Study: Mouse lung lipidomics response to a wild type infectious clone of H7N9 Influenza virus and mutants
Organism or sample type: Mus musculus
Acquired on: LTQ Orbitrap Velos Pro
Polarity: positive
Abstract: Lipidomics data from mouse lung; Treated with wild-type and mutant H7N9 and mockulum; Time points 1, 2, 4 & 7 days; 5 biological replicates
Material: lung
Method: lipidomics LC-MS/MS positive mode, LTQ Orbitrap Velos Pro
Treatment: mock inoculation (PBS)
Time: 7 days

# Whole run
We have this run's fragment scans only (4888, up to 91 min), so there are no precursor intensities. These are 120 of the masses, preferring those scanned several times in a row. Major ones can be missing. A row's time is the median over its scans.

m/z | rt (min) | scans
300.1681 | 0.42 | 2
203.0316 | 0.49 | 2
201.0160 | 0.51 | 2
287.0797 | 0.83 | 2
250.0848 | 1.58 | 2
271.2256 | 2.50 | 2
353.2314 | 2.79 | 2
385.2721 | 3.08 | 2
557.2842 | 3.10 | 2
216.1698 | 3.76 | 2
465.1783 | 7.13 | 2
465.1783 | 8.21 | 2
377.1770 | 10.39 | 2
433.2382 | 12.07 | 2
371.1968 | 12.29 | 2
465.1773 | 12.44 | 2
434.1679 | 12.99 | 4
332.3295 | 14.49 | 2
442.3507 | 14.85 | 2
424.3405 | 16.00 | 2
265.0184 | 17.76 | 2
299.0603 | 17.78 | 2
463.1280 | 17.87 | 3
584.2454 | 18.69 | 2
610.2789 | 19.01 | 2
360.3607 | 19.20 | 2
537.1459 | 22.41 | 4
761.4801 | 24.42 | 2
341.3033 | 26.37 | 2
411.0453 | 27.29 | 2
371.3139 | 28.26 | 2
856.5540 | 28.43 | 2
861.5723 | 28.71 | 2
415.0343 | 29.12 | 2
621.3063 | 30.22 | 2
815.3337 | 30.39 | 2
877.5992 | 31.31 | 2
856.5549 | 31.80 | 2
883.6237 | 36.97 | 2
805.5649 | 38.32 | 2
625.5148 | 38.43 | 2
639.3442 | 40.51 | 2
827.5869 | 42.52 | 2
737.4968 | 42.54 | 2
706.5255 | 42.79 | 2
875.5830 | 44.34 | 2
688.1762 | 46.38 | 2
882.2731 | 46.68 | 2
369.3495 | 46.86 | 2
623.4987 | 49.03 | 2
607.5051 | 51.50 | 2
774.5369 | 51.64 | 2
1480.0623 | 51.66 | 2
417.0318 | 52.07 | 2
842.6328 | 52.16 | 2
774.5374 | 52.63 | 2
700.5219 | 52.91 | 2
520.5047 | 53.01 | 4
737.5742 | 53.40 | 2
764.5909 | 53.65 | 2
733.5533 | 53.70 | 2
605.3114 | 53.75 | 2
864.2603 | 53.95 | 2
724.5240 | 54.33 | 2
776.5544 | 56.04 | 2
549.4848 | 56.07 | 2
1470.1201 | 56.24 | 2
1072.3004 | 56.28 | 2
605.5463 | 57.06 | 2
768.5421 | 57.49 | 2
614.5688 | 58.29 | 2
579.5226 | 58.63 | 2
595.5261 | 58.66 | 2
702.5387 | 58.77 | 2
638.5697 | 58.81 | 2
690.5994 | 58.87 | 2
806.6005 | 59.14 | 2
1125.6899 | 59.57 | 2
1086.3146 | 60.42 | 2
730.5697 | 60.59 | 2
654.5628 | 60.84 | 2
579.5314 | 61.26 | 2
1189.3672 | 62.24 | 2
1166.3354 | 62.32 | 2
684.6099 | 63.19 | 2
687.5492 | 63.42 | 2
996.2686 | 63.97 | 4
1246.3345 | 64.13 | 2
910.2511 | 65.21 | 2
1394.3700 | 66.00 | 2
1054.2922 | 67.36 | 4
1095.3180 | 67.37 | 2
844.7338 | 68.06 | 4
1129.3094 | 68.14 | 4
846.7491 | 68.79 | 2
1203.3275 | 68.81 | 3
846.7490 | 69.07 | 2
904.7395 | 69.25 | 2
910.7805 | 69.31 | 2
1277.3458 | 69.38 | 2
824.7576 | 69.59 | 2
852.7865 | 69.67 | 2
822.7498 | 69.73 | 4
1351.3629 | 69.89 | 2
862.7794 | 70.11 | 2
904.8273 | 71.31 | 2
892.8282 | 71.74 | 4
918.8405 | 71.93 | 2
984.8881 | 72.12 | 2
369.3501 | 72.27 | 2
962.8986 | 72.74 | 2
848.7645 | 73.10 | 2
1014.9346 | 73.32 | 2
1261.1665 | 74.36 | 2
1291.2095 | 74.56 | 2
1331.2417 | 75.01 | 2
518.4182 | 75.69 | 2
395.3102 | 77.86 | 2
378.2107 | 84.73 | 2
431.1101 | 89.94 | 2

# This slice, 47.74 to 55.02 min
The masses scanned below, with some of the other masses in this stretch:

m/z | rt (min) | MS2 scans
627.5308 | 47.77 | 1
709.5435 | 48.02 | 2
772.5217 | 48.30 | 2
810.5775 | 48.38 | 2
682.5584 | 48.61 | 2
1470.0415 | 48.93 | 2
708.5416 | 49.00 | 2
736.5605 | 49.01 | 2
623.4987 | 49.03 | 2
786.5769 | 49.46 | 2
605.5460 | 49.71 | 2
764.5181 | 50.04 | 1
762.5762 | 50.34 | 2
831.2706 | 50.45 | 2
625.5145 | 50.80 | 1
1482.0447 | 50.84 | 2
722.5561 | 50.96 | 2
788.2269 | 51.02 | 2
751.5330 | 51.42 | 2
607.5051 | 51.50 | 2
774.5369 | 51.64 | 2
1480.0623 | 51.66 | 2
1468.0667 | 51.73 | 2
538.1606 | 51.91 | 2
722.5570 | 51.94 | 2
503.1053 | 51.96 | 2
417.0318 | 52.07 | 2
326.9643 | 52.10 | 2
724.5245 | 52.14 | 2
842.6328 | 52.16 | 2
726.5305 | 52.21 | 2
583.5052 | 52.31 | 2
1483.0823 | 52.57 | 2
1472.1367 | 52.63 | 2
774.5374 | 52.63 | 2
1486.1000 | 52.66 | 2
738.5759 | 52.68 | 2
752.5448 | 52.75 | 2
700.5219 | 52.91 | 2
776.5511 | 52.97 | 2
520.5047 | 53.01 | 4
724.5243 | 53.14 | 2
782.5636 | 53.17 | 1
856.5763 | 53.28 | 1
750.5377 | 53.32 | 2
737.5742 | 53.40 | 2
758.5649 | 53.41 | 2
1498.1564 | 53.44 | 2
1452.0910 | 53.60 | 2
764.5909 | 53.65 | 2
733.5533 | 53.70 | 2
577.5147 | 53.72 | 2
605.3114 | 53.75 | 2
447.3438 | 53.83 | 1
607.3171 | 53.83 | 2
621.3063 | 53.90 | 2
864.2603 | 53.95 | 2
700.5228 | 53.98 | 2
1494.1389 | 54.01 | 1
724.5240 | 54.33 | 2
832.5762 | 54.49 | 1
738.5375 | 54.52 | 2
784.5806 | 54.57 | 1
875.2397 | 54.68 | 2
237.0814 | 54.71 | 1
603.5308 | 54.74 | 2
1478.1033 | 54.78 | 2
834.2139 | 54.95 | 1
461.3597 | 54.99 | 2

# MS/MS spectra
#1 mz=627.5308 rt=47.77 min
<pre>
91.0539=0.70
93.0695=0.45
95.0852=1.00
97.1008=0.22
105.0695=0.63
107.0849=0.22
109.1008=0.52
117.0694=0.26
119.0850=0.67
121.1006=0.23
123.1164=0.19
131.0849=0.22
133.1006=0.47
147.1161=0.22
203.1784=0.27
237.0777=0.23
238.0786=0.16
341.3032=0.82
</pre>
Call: Ion C41H71O4+, likely [M+H-H2O]+ of C41H72O5; structure open.
Peak formulas, by exact mass:
  m/z 91.0539 C7H7+
  m/z 93.0695 C7H9+
  m/z 95.0852 C7H11+
  m/z 97.1008 C7H13+
  m/z 105.0695 C8H9+
  m/z 107.0849 C8H11+
  m/z 109.1008 C8H13+
  m/z 117.0694 C9H9+
  m/z 119.0850 C9H11+
  m/z 121.1006 C9H13+
  m/z 123.1164 C9H15+
  m/z 131.0849 C10H11+
  m/z 133.1006 C10H13+
  m/z 147.1161 C11H15+
  m/z 203.1784 C15H23+
  m/z 341.3032 C21H41O3+

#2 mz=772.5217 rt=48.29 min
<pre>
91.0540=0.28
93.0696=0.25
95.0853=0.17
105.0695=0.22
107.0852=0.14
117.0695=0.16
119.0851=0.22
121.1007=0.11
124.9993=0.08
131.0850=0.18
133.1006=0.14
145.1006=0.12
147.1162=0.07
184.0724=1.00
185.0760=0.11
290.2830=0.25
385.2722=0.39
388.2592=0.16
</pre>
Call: Composition C45H75NO7P+; not identified further. Class: Glycerophospholipids.
Peak formulas, by exact mass:
  m/z 91.0540 C7H7+
  m/z 93.0696 C7H9+
  m/z 95.0853 C7H11+
  m/z 105.0695 C8H9+
  m/z 107.0852 C8H11+
  m/z 117.0695 C9H9+
  m/z 119.0851 C9H11+
  m/z 121.1007 C9H13+
  m/z 124.9993 C2H6O4P+
  m/z 131.0850 C10H11+
  m/z 133.1006 C10H13+
  m/z 145.1006 C11H13+
  m/z 147.1162 C11H15+
  m/z 184.0724 C5H15NO4P+
  m/z 290.2830 C20H36N+
  m/z 385.2722 C25H37O3+
  m/z 388.2592 C20H39NO4P+

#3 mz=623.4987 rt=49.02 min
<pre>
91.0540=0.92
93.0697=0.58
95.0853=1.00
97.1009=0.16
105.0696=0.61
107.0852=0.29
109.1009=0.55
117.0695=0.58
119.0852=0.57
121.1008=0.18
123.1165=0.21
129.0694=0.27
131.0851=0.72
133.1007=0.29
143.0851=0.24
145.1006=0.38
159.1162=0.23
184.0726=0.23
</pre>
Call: Composition C41H67O4+; not identified further. Class: Glycerolipids.
Peak formulas, by exact mass:
  m/z 91.0540 C7H7+
  m/z 93.0697 C7H9+
  m/z 95.0853 C7H11+
  m/z 97.1009 C7H13+
  m/z 105.0696 C8H9+
  m/z 107.0852 C8H11+
  m/z 109.1009 C8H13+
  m/z 117.0695 C9H9+
  m/z 119.0852 C9H11+
  m/z 121.1008 C9H13+
  m/z 123.1165 C9H15+
  m/z 129.0694 C10H9+
  m/z 131.0851 C10H11+
  m/z 133.1007 C10H13+
  m/z 143.0851 C11H11+
  m/z 145.1006 C11H13+
  m/z 159.1162 C12H15+

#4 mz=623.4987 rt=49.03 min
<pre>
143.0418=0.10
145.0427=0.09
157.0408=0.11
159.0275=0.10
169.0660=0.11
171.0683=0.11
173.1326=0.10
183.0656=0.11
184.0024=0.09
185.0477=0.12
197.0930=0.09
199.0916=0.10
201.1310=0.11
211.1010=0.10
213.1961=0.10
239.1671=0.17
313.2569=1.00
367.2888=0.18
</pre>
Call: Composition C41H67O4+; not identified further. A better scan would help confirm this. Some main peaks are unassigned, so the spectrum may be mixed.

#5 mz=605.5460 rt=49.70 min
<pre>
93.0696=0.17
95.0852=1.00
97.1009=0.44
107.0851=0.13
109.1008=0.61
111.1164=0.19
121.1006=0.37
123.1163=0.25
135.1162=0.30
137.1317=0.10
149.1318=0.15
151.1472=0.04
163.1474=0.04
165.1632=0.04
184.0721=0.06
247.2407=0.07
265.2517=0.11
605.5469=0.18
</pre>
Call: Ion C39H73O4+, likely [M+H-H2O]+ of C39H74O5; structure open.
Peak formulas, by exact mass:
  m/z 93.0696 C7H9+
  m/z 95.0852 C7H11+
  m/z 97.1009 C7H13+
  m/z 107.0851 C8H11+
  m/z 109.1008 C8H13+
  m/z 111.1164 C8H15+
  m/z 121.1006 C9H13+
  m/z 123.1163 C9H15+
  m/z 135.1162 C10H15+
  m/z 137.1317 C10H17+
  m/z 149.1318 C11H17+
  m/z 151.1472 C11H19+
  m/z 163.1474 C12H19+
  m/z 247.2407 C18H31+
  m/z 265.2517 C18H33O+
  m/z 605.5469 C39H73O4+ precursor

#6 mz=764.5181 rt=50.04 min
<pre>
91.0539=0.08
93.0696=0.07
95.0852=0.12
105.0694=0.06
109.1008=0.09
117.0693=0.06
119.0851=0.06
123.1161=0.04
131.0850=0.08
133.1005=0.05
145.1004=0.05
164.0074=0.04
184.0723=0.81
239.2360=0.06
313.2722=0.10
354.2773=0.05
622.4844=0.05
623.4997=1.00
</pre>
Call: Composition C43H75NO8P+; not identified further.
Peak formulas, by exact mass:
  m/z 91.0539 C7H7+
  m/z 93.0696 C7H9+
  m/z 95.0852 C7H11+
  m/z 105.0694 C8H9+
  m/z 109.1008 C8H13+
  m/z 117.0693 C9H9+
  m/z 119.0851 C9H11+
  m/z 123.1161 C9H15+
  m/z 131.0850 C10H11+
  m/z 133.1005 C10H13+
  m/z 145.1004 C11H13+
  m/z 184.0723 C5H15NO4P+
  m/z 239.2360 C16H31O+
  m/z 313.2722 C19H37O3+
  m/z 354.2773 C24H36NO+
  m/z 623.4997 C41H67O4+

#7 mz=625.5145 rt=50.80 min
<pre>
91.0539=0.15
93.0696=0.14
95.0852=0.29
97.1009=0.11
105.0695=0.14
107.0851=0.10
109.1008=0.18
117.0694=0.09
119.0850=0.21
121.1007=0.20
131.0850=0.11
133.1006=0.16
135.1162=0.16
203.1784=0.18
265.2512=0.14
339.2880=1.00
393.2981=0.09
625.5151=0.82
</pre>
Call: Ion C41H69O4+, likely [M+H-H2O]+ of C41H70O5; structure open.
Peak formulas, by exact mass:
  m/z 91.0539 C7H7+
  m/z 93.0696 C7H9+
  m/z 95.0852 C7H11+
  m/z 97.1009 C7H13+
  m/z 105.0695 C8H9+
  m/z 107.0851 C8H11+
  m/z 109.1008 C8H13+
  m/z 117.0694 C9H9+
  m/z 119.0850 C9H11+
  m/z 121.1007 C9H13+
  m/z 131.0850 C10H11+
  m/z 133.1006 C10H13+
  m/z 135.1162 C10H15+
  m/z 203.1784 C15H23+
  m/z 265.2512 C18H33O+
  m/z 339.2880 C21H39O3+
  m/z 393.2981 C24H41O4+
  m/z 625.5151 C41H69O4+ precursor

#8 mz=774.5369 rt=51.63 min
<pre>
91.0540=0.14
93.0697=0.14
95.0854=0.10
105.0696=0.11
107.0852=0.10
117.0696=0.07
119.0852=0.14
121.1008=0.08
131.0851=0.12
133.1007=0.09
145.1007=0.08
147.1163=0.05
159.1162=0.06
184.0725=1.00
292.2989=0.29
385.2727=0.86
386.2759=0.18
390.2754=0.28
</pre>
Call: Composition C45H77NO7P+; not identified further.
Peak formulas, by exact mass:
  m/z 91.0540 C7H7+
  m/z 93.0697 C7H9+
  m/z 95.0854 C7H11+
  m/z 105.0696 C8H9+
  m/z 107.0852 C8H11+
  m/z 117.0696 C9H9+
  m/z 119.0852 C9H11+
  m/z 121.1008 C9H13+
  m/z 131.0851 C10H11+
  m/z 133.1007 C10H13+
  m/z 145.1007 C11H13+
  m/z 147.1163 C11H15+
  m/z 159.1162 C12H15+
  m/z 184.0725 C5H15NO4P+
  m/z 292.2989 C20H38N+
  m/z 385.2727 C25H37O3+
  m/z 390.2754 C20H41NO4P+

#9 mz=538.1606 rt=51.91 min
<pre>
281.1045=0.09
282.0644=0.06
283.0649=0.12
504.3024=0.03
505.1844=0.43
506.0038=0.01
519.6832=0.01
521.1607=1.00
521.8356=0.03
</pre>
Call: Formula candidates: C27H28N3O7S+ 0.09.

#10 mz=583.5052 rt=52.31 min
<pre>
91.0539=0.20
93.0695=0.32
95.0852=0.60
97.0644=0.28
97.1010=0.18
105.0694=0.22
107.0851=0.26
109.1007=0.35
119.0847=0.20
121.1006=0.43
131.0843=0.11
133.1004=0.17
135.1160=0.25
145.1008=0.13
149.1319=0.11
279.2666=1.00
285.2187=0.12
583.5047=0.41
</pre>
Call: Best ion formula, uncertain: C39H67O3+.
Peak formulas, by exact mass:
  m/z 91.0539 C7H7+
  m/z 93.0695 C7H9+
  m/z 95.0852 C7H11+
  m/z 97.0644 C6H9O+
  m/z 97.1010 C7H13+
  m/z 105.0694 C8H9+
  m/z 107.0851 C8H11+
  m/z 109.1007 C8H13+
  m/z 119.0847 C9H11+
  m/z 121.1006 C9H13+
  m/z 131.0843 C10H11+
  m/z 133.1004 C10H13+
  m/z 135.1160 C10H15+
  m/z 145.1008 C11H13+
  m/z 149.1319 C11H17+
  m/z 279.2666 C19H35O+
  m/z 583.5047 C39H67O3+ precursor

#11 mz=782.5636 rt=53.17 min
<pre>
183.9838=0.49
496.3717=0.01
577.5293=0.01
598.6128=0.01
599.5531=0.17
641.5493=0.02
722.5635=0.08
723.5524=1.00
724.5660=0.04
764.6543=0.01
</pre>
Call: Likely the lipid PC 36:4 (C44H80NO8P, [M+H]+). A better scan would help confirm this.
Peak formulas, by exact mass:
  m/z 723.5524 C42H78NO6P+•

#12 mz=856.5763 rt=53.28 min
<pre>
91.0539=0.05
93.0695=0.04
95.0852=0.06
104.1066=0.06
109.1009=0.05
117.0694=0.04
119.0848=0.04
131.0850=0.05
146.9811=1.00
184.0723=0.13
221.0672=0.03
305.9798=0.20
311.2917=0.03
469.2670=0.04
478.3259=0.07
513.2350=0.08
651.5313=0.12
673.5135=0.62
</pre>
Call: Small ions: 104.1066 C5H14NO+, 95.0852 C7H11+.

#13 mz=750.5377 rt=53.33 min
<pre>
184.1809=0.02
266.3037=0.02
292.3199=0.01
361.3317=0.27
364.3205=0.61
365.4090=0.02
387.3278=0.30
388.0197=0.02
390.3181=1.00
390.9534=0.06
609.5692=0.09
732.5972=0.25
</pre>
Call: Best ion formula, uncertain: C43H77NO7P+.

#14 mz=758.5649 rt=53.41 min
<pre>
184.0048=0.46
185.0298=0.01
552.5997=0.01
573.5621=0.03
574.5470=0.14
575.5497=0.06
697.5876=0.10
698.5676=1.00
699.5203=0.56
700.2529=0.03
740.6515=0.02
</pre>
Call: Best ion formula, uncertain: C42H81NO8P+. A better scan would help confirm this.

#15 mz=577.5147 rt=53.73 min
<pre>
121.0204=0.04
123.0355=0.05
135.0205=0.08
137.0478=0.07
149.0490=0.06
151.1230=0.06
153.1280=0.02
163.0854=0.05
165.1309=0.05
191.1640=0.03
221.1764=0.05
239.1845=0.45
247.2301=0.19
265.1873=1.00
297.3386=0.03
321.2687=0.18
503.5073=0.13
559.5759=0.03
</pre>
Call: Best ion formula, uncertain: C37H69O4+. A better scan would help confirm this. Some main peaks are unassigned, so the spectrum may be mixed.

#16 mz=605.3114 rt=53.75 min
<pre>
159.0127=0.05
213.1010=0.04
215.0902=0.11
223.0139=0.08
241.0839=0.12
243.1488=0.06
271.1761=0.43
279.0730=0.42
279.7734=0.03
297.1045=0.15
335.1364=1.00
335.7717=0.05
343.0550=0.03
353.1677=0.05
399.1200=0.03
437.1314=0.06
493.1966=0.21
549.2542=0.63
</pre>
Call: Composition C33H51O6P2+; not identified further. A better scan would help confirm this. Some main peaks are unassigned, so the spectrum may be mixed.

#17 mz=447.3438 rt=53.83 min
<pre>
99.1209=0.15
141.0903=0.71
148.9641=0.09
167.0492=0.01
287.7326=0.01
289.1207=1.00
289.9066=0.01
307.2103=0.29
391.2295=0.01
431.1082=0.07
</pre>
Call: Best ion formula, uncertain: C28H47O4+. Some main peaks are unassigned, so the spectrum may be mixed.

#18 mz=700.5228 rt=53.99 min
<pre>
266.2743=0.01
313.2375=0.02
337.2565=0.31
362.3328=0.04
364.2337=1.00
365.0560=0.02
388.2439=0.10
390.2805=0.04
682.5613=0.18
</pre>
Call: Composition C39H75NO7P+; not identified further. A better scan would help confirm this.

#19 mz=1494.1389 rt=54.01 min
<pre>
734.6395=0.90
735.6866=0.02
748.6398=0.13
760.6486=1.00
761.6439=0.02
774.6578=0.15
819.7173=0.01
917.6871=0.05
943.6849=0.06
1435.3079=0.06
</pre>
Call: Best ion formula, uncertain: C80H164N2NaO16P2+. Another ion of the same compound would help confirm this. Some main peaks are unassigned, so the spectrum may be mixed.

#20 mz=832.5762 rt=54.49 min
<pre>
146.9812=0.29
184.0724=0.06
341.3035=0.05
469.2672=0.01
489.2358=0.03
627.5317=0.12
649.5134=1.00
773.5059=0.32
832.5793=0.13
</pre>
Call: A weak lead: PC 38:4, C46H84NO8P, [M+Na]+.
Peak formulas, by exact mass:
  m/z 146.9812 C2H5NaO4P+
  m/z 341.3035 C21H41O3+
  m/z 773.5059 C43H75NaO8P+
  m/z 832.5793 C46H84NNaO8P+ precursor

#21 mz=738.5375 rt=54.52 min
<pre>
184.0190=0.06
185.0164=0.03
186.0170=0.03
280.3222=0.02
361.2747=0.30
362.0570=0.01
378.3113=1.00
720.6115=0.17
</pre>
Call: Ion C42H77NO7P+, likely [M+H]+ of C42H76NO7P; structure open. A better scan would help confirm this.
Peak formulas, by exact mass:
  m/z 361.2747 C26H35N+•
  m/z 378.3113 C20H45NO3P+

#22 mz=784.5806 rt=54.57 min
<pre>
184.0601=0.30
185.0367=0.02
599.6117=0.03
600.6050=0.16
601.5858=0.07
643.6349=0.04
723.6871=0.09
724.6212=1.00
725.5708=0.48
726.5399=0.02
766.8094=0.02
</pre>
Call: Best ion formula, uncertain: C44H83NO8P+. A better scan would help confirm this. Some main peaks are unassigned, so the spectrum may be mixed.

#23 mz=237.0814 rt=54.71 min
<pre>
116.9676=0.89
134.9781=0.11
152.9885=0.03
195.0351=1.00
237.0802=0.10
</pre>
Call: Reads as inorganic or metal-containing ion.

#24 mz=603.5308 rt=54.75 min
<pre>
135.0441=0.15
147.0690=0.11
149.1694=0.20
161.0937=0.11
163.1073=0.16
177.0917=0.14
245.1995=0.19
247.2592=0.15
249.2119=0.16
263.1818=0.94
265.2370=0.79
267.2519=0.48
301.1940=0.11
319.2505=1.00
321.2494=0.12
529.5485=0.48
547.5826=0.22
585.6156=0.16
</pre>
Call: Composition C39H71O4+; not identified further. A better scan would help confirm this.

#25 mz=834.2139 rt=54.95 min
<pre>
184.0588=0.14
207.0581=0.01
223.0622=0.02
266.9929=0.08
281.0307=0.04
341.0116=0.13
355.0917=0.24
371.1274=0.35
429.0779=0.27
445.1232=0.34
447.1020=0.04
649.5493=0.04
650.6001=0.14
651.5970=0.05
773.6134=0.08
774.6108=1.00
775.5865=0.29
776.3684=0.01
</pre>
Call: Reads as siloxane background ion. A better scan would help confirm this.

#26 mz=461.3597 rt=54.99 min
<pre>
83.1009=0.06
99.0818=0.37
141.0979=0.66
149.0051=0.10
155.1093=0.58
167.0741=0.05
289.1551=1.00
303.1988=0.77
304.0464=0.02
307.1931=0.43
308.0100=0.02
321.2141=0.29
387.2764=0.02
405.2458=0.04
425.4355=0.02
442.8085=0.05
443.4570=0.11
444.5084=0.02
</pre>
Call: Best ion formula, uncertain: C29H49O4+. A better scan would help confirm this. Some main peaks are unassigned, so the spectrum may be mixed.

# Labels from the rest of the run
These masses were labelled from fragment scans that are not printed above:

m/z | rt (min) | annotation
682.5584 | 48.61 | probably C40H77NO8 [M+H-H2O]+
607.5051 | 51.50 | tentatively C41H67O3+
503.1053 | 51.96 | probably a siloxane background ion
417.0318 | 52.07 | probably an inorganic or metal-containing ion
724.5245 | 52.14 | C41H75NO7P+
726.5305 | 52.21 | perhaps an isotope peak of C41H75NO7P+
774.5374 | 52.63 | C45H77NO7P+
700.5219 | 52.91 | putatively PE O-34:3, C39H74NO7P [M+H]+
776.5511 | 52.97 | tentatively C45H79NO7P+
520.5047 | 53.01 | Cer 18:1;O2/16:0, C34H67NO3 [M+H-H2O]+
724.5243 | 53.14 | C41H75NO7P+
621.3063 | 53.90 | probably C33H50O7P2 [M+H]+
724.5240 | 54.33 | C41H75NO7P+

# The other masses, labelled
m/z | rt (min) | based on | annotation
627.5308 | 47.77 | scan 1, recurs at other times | probably C41H72O5 [M+H-H2O]+ (perhaps background, or a peak's tail)
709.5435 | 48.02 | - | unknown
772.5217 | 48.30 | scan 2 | C45H75NO7P+
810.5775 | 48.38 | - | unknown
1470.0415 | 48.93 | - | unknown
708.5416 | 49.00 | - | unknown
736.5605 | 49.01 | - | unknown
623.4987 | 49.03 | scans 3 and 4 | C41H67O4+
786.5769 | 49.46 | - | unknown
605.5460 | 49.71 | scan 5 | probably C39H74O5 [M+H-H2O]+
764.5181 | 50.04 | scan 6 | C43H75NO8P+
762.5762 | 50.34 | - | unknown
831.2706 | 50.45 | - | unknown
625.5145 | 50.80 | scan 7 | probably C41H70O5 [M+H-H2O]+
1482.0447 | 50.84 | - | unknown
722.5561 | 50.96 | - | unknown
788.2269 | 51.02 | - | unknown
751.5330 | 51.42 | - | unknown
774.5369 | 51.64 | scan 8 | C45H77NO7P+
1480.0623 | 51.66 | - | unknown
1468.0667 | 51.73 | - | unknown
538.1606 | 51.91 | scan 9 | unknown
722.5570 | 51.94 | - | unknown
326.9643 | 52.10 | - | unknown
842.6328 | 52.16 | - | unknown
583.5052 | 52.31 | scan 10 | tentatively C39H67O3+
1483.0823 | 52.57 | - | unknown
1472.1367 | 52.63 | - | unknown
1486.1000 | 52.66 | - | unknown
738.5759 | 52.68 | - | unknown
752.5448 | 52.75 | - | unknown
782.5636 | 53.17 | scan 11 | likely PC 36:4, C44H80NO8P [M+H]+
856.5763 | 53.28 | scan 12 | unknown
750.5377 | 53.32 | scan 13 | tentatively C43H77NO7P+
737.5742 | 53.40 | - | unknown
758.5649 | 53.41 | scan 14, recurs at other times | tentatively C42H81NO8P+ (perhaps background, or a peak's tail)
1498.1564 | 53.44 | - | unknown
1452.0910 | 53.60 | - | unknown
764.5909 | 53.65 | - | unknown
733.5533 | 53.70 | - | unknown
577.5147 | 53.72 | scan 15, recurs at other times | tentatively C37H69O4+ (the spectrum may be mixed) (perhaps background, or a peak's tail)
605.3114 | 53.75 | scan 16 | probably C33H51O6P2+ (the spectrum may be mixed)
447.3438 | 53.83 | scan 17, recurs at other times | tentatively C28H47O4+ (the spectrum may be mixed) (perhaps background, or a peak's tail)
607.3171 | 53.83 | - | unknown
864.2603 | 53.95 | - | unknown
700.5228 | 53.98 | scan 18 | probably C39H75NO7P+
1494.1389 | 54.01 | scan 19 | tentatively C80H164N2NaO16P2+ (the spectrum may be mixed)
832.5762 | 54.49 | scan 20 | tentatively PC 38:4, C46H84NO8P [M+Na]+
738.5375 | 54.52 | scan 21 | probably C42H76NO7P [M+H]+
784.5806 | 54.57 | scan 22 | tentatively C44H83NO8P+ (the spectrum may be mixed)
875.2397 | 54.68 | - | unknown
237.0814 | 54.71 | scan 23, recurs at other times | probably an inorganic or metal-containing ion (perhaps background, or a peak's tail)
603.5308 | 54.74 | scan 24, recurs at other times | probably C39H71O4+ (perhaps background, or a peak's tail)
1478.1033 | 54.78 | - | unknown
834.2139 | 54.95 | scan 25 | probably a siloxane background ion
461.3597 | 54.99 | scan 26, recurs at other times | tentatively C29H49O4+ (the spectrum may be mixed) (perhaps background, or a peak's tail)